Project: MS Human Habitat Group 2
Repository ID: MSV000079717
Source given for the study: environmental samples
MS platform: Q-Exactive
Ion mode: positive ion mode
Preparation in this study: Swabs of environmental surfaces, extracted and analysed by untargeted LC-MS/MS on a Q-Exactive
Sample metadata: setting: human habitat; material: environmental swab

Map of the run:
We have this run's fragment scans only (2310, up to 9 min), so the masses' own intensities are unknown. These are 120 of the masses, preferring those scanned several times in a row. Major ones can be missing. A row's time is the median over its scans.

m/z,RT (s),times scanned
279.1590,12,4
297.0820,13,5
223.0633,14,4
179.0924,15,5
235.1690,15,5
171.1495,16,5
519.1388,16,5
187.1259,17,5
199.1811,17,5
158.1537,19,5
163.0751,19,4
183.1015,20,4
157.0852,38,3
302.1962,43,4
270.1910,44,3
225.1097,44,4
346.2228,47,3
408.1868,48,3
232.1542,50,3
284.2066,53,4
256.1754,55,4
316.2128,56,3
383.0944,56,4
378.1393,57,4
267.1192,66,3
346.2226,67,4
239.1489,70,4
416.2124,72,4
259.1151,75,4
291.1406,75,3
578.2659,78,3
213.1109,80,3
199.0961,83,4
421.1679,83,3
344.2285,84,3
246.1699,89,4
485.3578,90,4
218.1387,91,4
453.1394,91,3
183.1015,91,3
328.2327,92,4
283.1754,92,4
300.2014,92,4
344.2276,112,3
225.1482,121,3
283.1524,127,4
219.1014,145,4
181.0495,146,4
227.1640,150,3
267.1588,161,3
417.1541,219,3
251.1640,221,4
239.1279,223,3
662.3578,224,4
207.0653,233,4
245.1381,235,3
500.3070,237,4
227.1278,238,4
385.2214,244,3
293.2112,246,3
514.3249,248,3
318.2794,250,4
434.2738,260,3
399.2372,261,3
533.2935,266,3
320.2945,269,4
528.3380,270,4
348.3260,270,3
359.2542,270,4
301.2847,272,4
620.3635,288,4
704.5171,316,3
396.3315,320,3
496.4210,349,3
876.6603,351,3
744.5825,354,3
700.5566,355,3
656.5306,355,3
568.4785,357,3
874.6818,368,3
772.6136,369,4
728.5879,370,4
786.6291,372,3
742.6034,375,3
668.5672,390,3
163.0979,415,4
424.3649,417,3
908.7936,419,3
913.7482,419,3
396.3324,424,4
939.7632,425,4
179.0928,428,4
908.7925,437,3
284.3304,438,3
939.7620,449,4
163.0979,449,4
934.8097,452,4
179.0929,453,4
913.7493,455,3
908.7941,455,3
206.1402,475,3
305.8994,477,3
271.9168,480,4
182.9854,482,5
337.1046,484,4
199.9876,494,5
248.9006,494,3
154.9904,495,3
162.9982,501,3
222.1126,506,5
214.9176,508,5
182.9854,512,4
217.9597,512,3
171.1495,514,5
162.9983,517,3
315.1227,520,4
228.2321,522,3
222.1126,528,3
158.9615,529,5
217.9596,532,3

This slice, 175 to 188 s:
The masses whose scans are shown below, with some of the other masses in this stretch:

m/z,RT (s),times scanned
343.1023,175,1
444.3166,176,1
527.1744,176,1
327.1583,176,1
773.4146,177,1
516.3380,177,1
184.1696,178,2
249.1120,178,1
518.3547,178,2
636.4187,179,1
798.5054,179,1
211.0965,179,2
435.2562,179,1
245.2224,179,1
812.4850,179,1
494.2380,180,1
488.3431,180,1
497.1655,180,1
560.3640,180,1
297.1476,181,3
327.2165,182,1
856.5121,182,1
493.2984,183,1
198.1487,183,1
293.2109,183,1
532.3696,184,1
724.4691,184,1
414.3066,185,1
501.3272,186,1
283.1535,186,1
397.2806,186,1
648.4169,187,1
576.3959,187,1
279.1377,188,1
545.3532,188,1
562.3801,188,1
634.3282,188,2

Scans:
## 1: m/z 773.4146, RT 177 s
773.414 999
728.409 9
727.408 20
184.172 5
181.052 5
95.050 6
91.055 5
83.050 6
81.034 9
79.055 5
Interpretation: Best ion formula, uncertain: C33H66NaO18+. This ion alone may not settle the call.

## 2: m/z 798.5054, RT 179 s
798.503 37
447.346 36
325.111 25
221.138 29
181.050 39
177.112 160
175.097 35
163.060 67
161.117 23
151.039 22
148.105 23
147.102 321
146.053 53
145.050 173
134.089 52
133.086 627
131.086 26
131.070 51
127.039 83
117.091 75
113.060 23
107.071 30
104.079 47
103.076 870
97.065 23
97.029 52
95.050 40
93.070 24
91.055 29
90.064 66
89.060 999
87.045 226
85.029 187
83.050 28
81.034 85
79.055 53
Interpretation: C35H76NO18+; most likely C35H72O18 as [M+NH4]+. No structure assigned. Estimated probability 0.90. Likely class: Organooxygen compounds.
Peak formulas, by exact mass: 798.503: precursor | 163.060: C6H11O5+ | 147.102: C7H15O3+ | 145.050: C6H9O4+ | 131.070: C6H11O3+ | 127.039: C6H7O3+ | 117.091: C6H13O2+ | 103.076: C5H11O2+ | 97.029: C5H5O2+ | 89.060: C4H9O2+ | 87.045: C4H7O2+ | 85.029: C4H5O2+ | 81.034: C5H5O+ | 79.055: C6H7+
Structure candidates for C35H72O18 [M+NH4]+, most likely first: 0.45 COCCOCCOCCOCCOCCOCCOCCOCCOCCOCCOCCOCCOCCOCCOCCOCCOCCO | 0.04 COCCOCCOCCOCCOCC(COCCOCCOCCOCCOC)(COCCOCCOCCOCCOC)COCC(O)CO | 0.51 not listed

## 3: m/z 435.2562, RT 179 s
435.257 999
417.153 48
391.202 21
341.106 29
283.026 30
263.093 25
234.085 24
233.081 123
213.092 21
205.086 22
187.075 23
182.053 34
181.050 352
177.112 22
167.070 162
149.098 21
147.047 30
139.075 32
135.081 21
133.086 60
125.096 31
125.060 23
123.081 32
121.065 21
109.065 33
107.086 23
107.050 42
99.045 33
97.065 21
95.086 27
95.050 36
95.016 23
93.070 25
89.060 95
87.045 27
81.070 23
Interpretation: C19H40NaO9+; most likely C19H40O9 as [M+Na]+. No structure assigned. Estimated probability 0.90. Likely class: Organooxygen compounds. This ion alone may not settle the call.
Peak formulas, by exact mass: 435.257: precursor | 205.086: C12H13O3+ | 187.075: C12H11O2+ | 181.050: C9H9O4+ | 167.070: C9H11O3+ | 139.075: C8H11O2+ | 135.081: C9H11O+ | 125.096: C8H13O+ | 125.060: C7H9O2+ | 123.081: C8H11O+ | 121.065: C8H9O+ | 109.065: C7H9O+ | 107.086: C8H11+ | 107.050: C7H7O+ | 99.045: C5H7O2+ | 97.065: C6H9O+ | 95.086: C7H11+ | 95.050: C6H7O+ | 93.070: C7H9+ | 89.060: C4H9O2+ | 87.045: C4H7O2+ | 81.070: C6H9+

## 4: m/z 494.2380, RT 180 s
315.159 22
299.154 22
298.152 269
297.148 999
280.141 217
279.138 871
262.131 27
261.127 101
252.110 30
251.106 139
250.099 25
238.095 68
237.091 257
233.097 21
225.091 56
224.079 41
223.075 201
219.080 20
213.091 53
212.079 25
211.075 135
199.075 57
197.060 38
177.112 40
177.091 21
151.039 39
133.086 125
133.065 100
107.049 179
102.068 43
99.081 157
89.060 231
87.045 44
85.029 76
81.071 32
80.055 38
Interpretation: C25H36NO9+; most likely C25H32O9 as [M+NH4]+. No structure assigned. Estimated probability 0.99.
Peak formulas, by exact mass: 297.148: C19H21O3+ | 261.127: C19H17O+ | 251.106: C17H15O2+ | 237.091: C16H13O2+ | 225.091: C15H13O2+ | 223.075: C15H11O2+ | 213.091: C14H13O2+ | 211.075: C14H11O2+ | 199.075: C13H11O2+ | 133.065: C9H9O+ | 107.049: C7H7O+ | 99.081: C6H11O+ | 89.060: C4H9O2+ | 87.045: C4H7O2+ | 85.029: C4H5O2+

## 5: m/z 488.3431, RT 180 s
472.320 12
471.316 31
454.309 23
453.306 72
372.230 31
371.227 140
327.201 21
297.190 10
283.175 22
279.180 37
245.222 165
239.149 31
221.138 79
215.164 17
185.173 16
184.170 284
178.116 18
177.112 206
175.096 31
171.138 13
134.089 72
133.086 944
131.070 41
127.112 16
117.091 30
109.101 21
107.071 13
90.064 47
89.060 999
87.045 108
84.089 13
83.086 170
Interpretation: Ion formula C22H50NO10+; adduct and structure open. Estimated probability 0.98.
Peak formulas, by exact mass: 453.306: C22H45O9+ loss of H2O + NH3 | 371.227: C16H35O9+ | 221.138: C10H21O5+ | 184.170: C11H22NO+ | 131.070: C6H11O3+ | 89.060: C4H9O2+ | 87.045: C4H7O2+ | 83.086: C6H11+

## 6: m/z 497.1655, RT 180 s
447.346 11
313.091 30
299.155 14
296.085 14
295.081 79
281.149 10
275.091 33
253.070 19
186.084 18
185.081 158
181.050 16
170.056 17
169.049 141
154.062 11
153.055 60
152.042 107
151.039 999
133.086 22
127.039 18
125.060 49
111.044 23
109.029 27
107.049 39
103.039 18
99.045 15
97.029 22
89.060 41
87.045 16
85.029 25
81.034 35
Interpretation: Ion formula C23H29O12+; adduct and structure open. Estimated probability 1.00. Likely class: Tannins.
Peak formulas, by exact mass: 295.081: C14H15O7+ | 185.081: C9H13O4+ | 169.049: C8H9O4+ | 153.055: C8H9O3+ | 151.039: C8H7O3+ | 125.060: C7H9O2+ | 89.060: C4H9O2+

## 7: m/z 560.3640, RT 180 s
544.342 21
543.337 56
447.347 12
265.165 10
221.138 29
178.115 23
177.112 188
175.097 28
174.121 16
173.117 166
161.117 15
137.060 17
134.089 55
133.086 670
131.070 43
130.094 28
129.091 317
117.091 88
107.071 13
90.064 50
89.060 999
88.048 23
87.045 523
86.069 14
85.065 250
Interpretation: C25H54NO12+; most likely C25H50O12 as [M+NH4]+. No structure assigned. Estimated probability 0.95. Likely class: Organooxygen compounds.
Peak formulas, by exact mass: 543.337: C25H51O12+ loss of NH3 | 173.117: C9H17O3+ | 131.070: C6H11O3+ | 129.091: C7H13O2+ | 117.091: C6H13O2+ | 89.060: C4H9O2+ | 87.045: C4H7O2+ | 85.065: C5H9O+
Structure candidates for C25H50O12 [M+NH4]+, most likely first: 0.44 C=CCOCCOCCOCCOCCOCCOCCOCCOCCOCCOCCOCCO | 0.05 CC(C)(C)OC(=O)CCOCCOCCOCCOCCOCCOCCOCCOCCOCCO | 0.03 C=C(C)OCCOCCOCCOCCOCCOCCOCCOCCOCCOCCOCCO (in silico) | 0.48 not listed

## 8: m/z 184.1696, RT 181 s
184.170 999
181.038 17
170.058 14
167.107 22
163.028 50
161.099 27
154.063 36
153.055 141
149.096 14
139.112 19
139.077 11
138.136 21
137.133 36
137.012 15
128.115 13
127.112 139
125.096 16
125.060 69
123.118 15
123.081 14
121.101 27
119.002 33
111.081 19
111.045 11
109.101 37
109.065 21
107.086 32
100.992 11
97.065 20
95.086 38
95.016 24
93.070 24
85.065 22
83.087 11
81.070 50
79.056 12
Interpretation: Best ion formula, uncertain: C11H22NO+.

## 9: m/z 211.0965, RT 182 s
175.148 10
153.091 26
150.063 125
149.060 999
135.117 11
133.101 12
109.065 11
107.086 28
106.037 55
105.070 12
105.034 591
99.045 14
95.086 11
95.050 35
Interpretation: Likely 2-(2-Hydroxyethoxy)ethyl benzoate, O=C(OCCOCCO)c1ccccc1 (C11H14O4, [M+H]+). Estimated probability 0.76. Likely class: Benzene and substituted derivatives.
Peak formulas, by exact mass: 149.060: C9H9O2+ loss of C2H6O2 | 105.034: C7H5O+ benzoyl
Structure candidates for C11H14O4 [M+H]+, most likely first: 0.76 2-(2-Hydroxyethoxy)ethyl benzoate, O=C(OCCOCCO)c1ccccc1 | 0.24 not listed

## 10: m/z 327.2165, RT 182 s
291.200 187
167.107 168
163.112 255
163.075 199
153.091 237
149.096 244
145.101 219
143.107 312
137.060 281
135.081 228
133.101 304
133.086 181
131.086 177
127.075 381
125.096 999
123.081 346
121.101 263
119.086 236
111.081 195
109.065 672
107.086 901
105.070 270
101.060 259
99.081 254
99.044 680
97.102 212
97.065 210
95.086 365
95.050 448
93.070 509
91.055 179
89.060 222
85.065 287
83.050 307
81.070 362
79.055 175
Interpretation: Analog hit: FA 18:3;O2 | [M+H-H2O]+ | delta +34.0055 | +H2O2. That gives C18H31O5+. The scaffold is a hypothesis.
Peak formulas, by exact mass: 167.107: C10H15O2+ | 163.112: C11H15O+ | 153.091: C9H13O2+ | 149.096: C10H13O+ | 145.101: C11H13+ | 143.107: C8H15O2+ | 135.081: C9H11O+ | 131.086: C10H11+ | 127.075: C7H11O2+ | 125.096: C8H13O+ | 123.081: C8H11O+ | 121.101: C9H13+ | 119.086: C9H11+ | 111.081: C7H11O+ | 109.065: C7H9O+ | 107.086: C8H11+ | 105.070: C8H9+ | 101.060: C5H9O2+ | 97.102: C7H13+ | 97.065: C6H9O+ | 95.086: C7H11+ | 95.050: C6H7O+ | 93.070: C7H9+ | 91.055: C7H7+ | 85.065: C5H9O+ | 83.050: C5H7O+ | 81.070: C6H9+ | 79.055: C6H7+

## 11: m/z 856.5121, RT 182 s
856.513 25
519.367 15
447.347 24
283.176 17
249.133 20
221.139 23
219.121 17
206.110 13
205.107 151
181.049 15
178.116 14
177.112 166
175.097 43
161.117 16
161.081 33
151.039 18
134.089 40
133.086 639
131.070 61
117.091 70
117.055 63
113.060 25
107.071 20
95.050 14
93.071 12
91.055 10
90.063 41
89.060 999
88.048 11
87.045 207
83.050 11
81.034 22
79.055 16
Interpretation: By mass alone: 131.070 C6H11O3+, 117.091 C6H13O2+, 117.055 C5H9O3+, 89.060 C4H9O2+, 87.045 C4H7O2+.

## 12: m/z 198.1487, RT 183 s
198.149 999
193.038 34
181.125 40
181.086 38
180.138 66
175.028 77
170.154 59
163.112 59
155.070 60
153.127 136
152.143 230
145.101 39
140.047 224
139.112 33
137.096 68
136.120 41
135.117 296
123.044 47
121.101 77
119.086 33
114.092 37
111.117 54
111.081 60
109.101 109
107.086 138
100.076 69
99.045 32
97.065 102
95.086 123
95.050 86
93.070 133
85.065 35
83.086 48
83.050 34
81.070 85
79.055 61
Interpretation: Ion formula C11H20NO2+; adduct and structure open. Estimated probability 0.98.
Peak formulas, by exact mass: 198.149: precursor | 180.138: C11H18NO+ loss of H2O | 170.154: C10H20NO+ loss of CO | 163.112: C11H15O+ loss of H2O + NH3 | 153.127: C10H17O+ loss of CH3NO | 152.143: C10H18N+ loss of CH2O2 | 145.101: C11H13+ loss of 2 H2O + NH3 | 139.112: C9H15O+ loss of C2H5NO | 137.096: C9H13O+ loss of C2H7NO | 135.117: C10H15+ loss of CH5NO2 | 121.101: C9H13+ loss of C2H7NO2 | 119.086: C9H11+ | 114.092: C6H12NO+ loss of C5H8O | 111.117: C8H15+ loss of C3H5NO2 | 111.081: C7H11O+ loss of C4H9NO | 109.101: C8H13+ loss of C3H7NO2 | 107.086: C8H11+ loss of C3H9NO2 | 100.076: C5H10NO+ loss of C6H10O | 99.045: C5H7O2+ loss of C6H13N | 97.065: C6H9O+ | 95.086: C7H11+ | 95.050: C6H7O+ | 93.070: C7H9+ | 85.065: C5H9O+ | 83.086: C6H11+ | 83.050: C5H7O+ | 81.070: C6H9+ | 79.055: C6H7+
Structure candidates for C11H19NO2 [M+H]+, most likely first: 0.11 azacyclododecane-2,12-dione, O=C1CCCCCCCCCC(=O)N1 | 0.89 not listed

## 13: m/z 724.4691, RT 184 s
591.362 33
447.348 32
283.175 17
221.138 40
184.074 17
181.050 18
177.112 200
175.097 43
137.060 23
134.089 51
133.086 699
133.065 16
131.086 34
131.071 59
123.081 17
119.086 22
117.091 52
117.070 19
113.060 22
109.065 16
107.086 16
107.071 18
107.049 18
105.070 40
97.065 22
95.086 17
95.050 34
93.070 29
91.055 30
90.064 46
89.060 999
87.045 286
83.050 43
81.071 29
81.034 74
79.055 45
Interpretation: Best ion formula, uncertain: C32H70NO16+. Estimated probability 0.51.
Peak formulas, by exact mass: 175.097: C8H15O4+ | 131.071: C6H11O3+ | 117.091: C6H13O2+ | 89.060: C4H9O2+ | 87.045: C4H7O2+ | 83.050: C5H7O+ | 81.034: C5H5O+ | 79.055: C6H7+
Structure candidates for C32H66O16 [M+NH4]+, most likely first: 0.08 OCCOCCOCCOCCOCCOCCOCCOCCCCOCCOCCOCCOCCOCCOCCOCCO (in silico) | 0.07 CCOCCOCCOCCOCCOCCOCCOCCOCCOCCOCCOCCOCCOCCOCCOCCO | 0.85 not listed

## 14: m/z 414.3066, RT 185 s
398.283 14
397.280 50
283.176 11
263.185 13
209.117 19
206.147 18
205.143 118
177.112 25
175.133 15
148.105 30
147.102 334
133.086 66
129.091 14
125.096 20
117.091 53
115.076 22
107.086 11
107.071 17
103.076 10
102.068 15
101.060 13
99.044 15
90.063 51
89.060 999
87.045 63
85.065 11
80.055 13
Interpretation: C19H44NO8+; most likely C19H40O8 as [M+NH4]+. No structure assigned. Estimated probability 0.95. Likely class: Organooxygen compounds.
Peak formulas, by exact mass: 397.280: C19H41O8+ loss of NH3 | 205.143: C10H21O4+ | 147.102: C7H15O3+ | 117.091: C6H13O2+ | 89.060: C4H9O2+ | 87.045: C4H7O2+

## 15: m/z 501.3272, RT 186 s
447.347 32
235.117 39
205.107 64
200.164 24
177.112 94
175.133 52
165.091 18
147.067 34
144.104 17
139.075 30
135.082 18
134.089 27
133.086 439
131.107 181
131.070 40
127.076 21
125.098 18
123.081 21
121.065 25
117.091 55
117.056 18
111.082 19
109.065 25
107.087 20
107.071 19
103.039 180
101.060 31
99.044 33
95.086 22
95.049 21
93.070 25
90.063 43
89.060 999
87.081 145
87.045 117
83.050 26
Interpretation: Best ion formula, uncertain: C23H49O11+. Estimated probability 0.59.
Peak formulas, by exact mass: 205.107: C9H17O5+ | 175.133: C9H19O3+ | 131.107: C7H15O2+ | 131.070: C6H11O3+ | 117.091: C6H13O2+ | 103.039: C4H7O3+ | 89.060: C4H9O2+ | 87.081: C5H11O+ | 87.045: C4H7O2+
Structure candidates for C23H48O11 [M+H]+, most likely first: 0.15 CCCOCCOCCOCCOCCOCCOCCOCCOCCOCCOCCO | 0.13 CC(C)OCCOCCOCCOCCOCCOCCOCCOCCOCCOCCO | 0.72 not listed

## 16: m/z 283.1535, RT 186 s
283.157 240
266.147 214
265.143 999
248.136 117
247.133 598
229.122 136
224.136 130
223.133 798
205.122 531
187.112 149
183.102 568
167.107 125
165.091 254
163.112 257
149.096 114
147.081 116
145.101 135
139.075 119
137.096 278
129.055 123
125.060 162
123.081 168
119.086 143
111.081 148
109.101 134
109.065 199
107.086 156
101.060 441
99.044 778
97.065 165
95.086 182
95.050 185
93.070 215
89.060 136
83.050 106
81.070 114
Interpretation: Ion formula C15H23O5+; adduct and structure open. Estimated probability 1.00.
Peak formulas, by exact mass: 283.157: precursor | 265.143: C15H21O4+ loss of H2O | 247.133: C15H19O3+ loss of 2 H2O | 229.122: C15H17O2+ loss of 3 H2O | 223.133: C13H19O3+ loss of C2H4O2 | 205.122: C13H17O2+ loss of C2H6O3 | 187.112: C13H15O+ | 183.102: C10H15O3+ | 167.107: C10H15O2+ | 165.091: C10H13O2+ | 163.112: C11H15O+ | 149.096: C10H13O+ | 147.081: C10H11O+ | 145.101: C11H13+ | 139.075: C8H11O2+ | 137.096: C9H13O+ | 129.055: C6H9O3+ | 125.060: C7H9O2+ | 123.081: C8H11O+ | 119.086: C9H11+ | 111.081: C7H11O+ | 109.101: C8H13+ | 109.065: C7H9O+ | 107.086: C8H11+ | 101.060: C5H9O2+ | 99.044: C5H7O2+ | 97.065: C6H9O+ | 95.086: C7H11+ | 95.050: C6H7O+ | 93.070: C7H9+ | 89.060: C4H9O2+ | 83.050: C5H7O+ | 81.070: C6H9+

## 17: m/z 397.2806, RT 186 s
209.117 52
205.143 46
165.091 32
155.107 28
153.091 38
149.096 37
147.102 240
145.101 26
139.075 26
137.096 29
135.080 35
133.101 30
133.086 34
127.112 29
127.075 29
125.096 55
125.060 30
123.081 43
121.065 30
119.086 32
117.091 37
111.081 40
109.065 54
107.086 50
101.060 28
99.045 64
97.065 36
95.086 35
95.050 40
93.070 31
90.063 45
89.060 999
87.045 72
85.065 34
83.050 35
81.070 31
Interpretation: Appears at about the same time as scan 14, and together they fit one molecule, C19H40O8, as [M+NH4]+ there and [M+H]+ here. So this ion is probably C19H41O8+.
Peak formulas, by exact mass: 209.117: C12H17O3+ | 205.143: C10H21O4+ | 147.102: C7H15O3+ | 125.096: C8H13O+ | 123.081: C8H11O+ | 109.065: C7H9O+ | 107.086: C8H11+ | 99.045: C5H7O2+ | 89.060: C4H9O2+ | 87.045: C4H7O2+

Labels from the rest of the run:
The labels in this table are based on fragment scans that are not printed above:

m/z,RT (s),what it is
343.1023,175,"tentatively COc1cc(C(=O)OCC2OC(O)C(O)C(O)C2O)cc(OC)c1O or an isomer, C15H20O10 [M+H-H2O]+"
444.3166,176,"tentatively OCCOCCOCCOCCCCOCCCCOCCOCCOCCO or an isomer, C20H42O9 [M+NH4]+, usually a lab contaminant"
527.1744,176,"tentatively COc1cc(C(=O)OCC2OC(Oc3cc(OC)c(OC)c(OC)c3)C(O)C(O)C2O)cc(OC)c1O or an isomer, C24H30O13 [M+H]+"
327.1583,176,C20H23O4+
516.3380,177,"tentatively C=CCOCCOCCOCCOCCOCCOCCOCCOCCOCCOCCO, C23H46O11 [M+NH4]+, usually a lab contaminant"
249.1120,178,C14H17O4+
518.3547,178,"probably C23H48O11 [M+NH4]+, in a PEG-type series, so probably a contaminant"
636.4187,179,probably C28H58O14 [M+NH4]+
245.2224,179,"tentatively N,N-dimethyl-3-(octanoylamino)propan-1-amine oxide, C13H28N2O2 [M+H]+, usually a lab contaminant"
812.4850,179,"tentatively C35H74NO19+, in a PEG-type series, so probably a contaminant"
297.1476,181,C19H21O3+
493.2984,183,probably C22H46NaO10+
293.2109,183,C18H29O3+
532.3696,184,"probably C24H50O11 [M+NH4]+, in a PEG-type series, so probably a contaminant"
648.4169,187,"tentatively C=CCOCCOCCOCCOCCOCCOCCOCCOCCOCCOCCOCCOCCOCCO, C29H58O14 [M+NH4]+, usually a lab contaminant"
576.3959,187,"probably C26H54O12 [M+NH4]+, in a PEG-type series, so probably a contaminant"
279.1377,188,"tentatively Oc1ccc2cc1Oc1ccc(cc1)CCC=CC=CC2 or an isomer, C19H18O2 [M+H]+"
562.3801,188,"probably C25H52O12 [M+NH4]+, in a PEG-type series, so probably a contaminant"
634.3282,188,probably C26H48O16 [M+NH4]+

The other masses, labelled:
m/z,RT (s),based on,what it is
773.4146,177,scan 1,tentatively C33H66NaO18+
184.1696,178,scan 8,tentatively C11H22NO+
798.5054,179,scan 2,"probably C35H72O18 [M+NH4]+, in a PEG-type series, so probably a contaminant"
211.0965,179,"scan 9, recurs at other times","likely 2-(2-Hydroxyethoxy)ethyl benzoate, C11H14O4 [M+H]+, usually a lab contaminant (perhaps background, or a peak's tail)"
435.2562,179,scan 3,probably C19H40O9 [M+Na]+
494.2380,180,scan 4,probably C25H32O9 [M+NH4]+
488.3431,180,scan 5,"C22H50NO10+, in a PEG-type series, so probably a contaminant"
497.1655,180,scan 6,C23H29O12+
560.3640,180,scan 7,"probably C25H50O12 [M+NH4]+, in a PEG-type series, so probably a contaminant"
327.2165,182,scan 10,C18H31O5+
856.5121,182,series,"likely an ethoxylated polymer, one of a series with steps of C2H4O"
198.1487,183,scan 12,C11H20NO2+
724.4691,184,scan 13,tentatively C32H70NO16+
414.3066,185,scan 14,probably C19H40O8 [M+NH4]+
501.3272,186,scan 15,tentatively C23H49O11+
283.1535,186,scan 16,C15H23O5+
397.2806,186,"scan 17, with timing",probably [M+H]+ of the molecule that gives 414.3066 (C19H40O8)
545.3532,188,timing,"probably [M+H]+ of the molecule that gives 562.3801 (C25H52O12), in a PEG-type series, so probably a contaminant"

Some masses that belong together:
- At 185 s, 2 masses probably come from one molecule, C19H40O8: 414.3066 [M+NH4]+ and 397.2806 [M+H]+.
- At 188 s, 2 masses probably come from one molecule, C25H52O12, in a PEG-type series, so probably a contaminant: 562.3801 [M+NH4]+ and 545.3532 [M+H]+.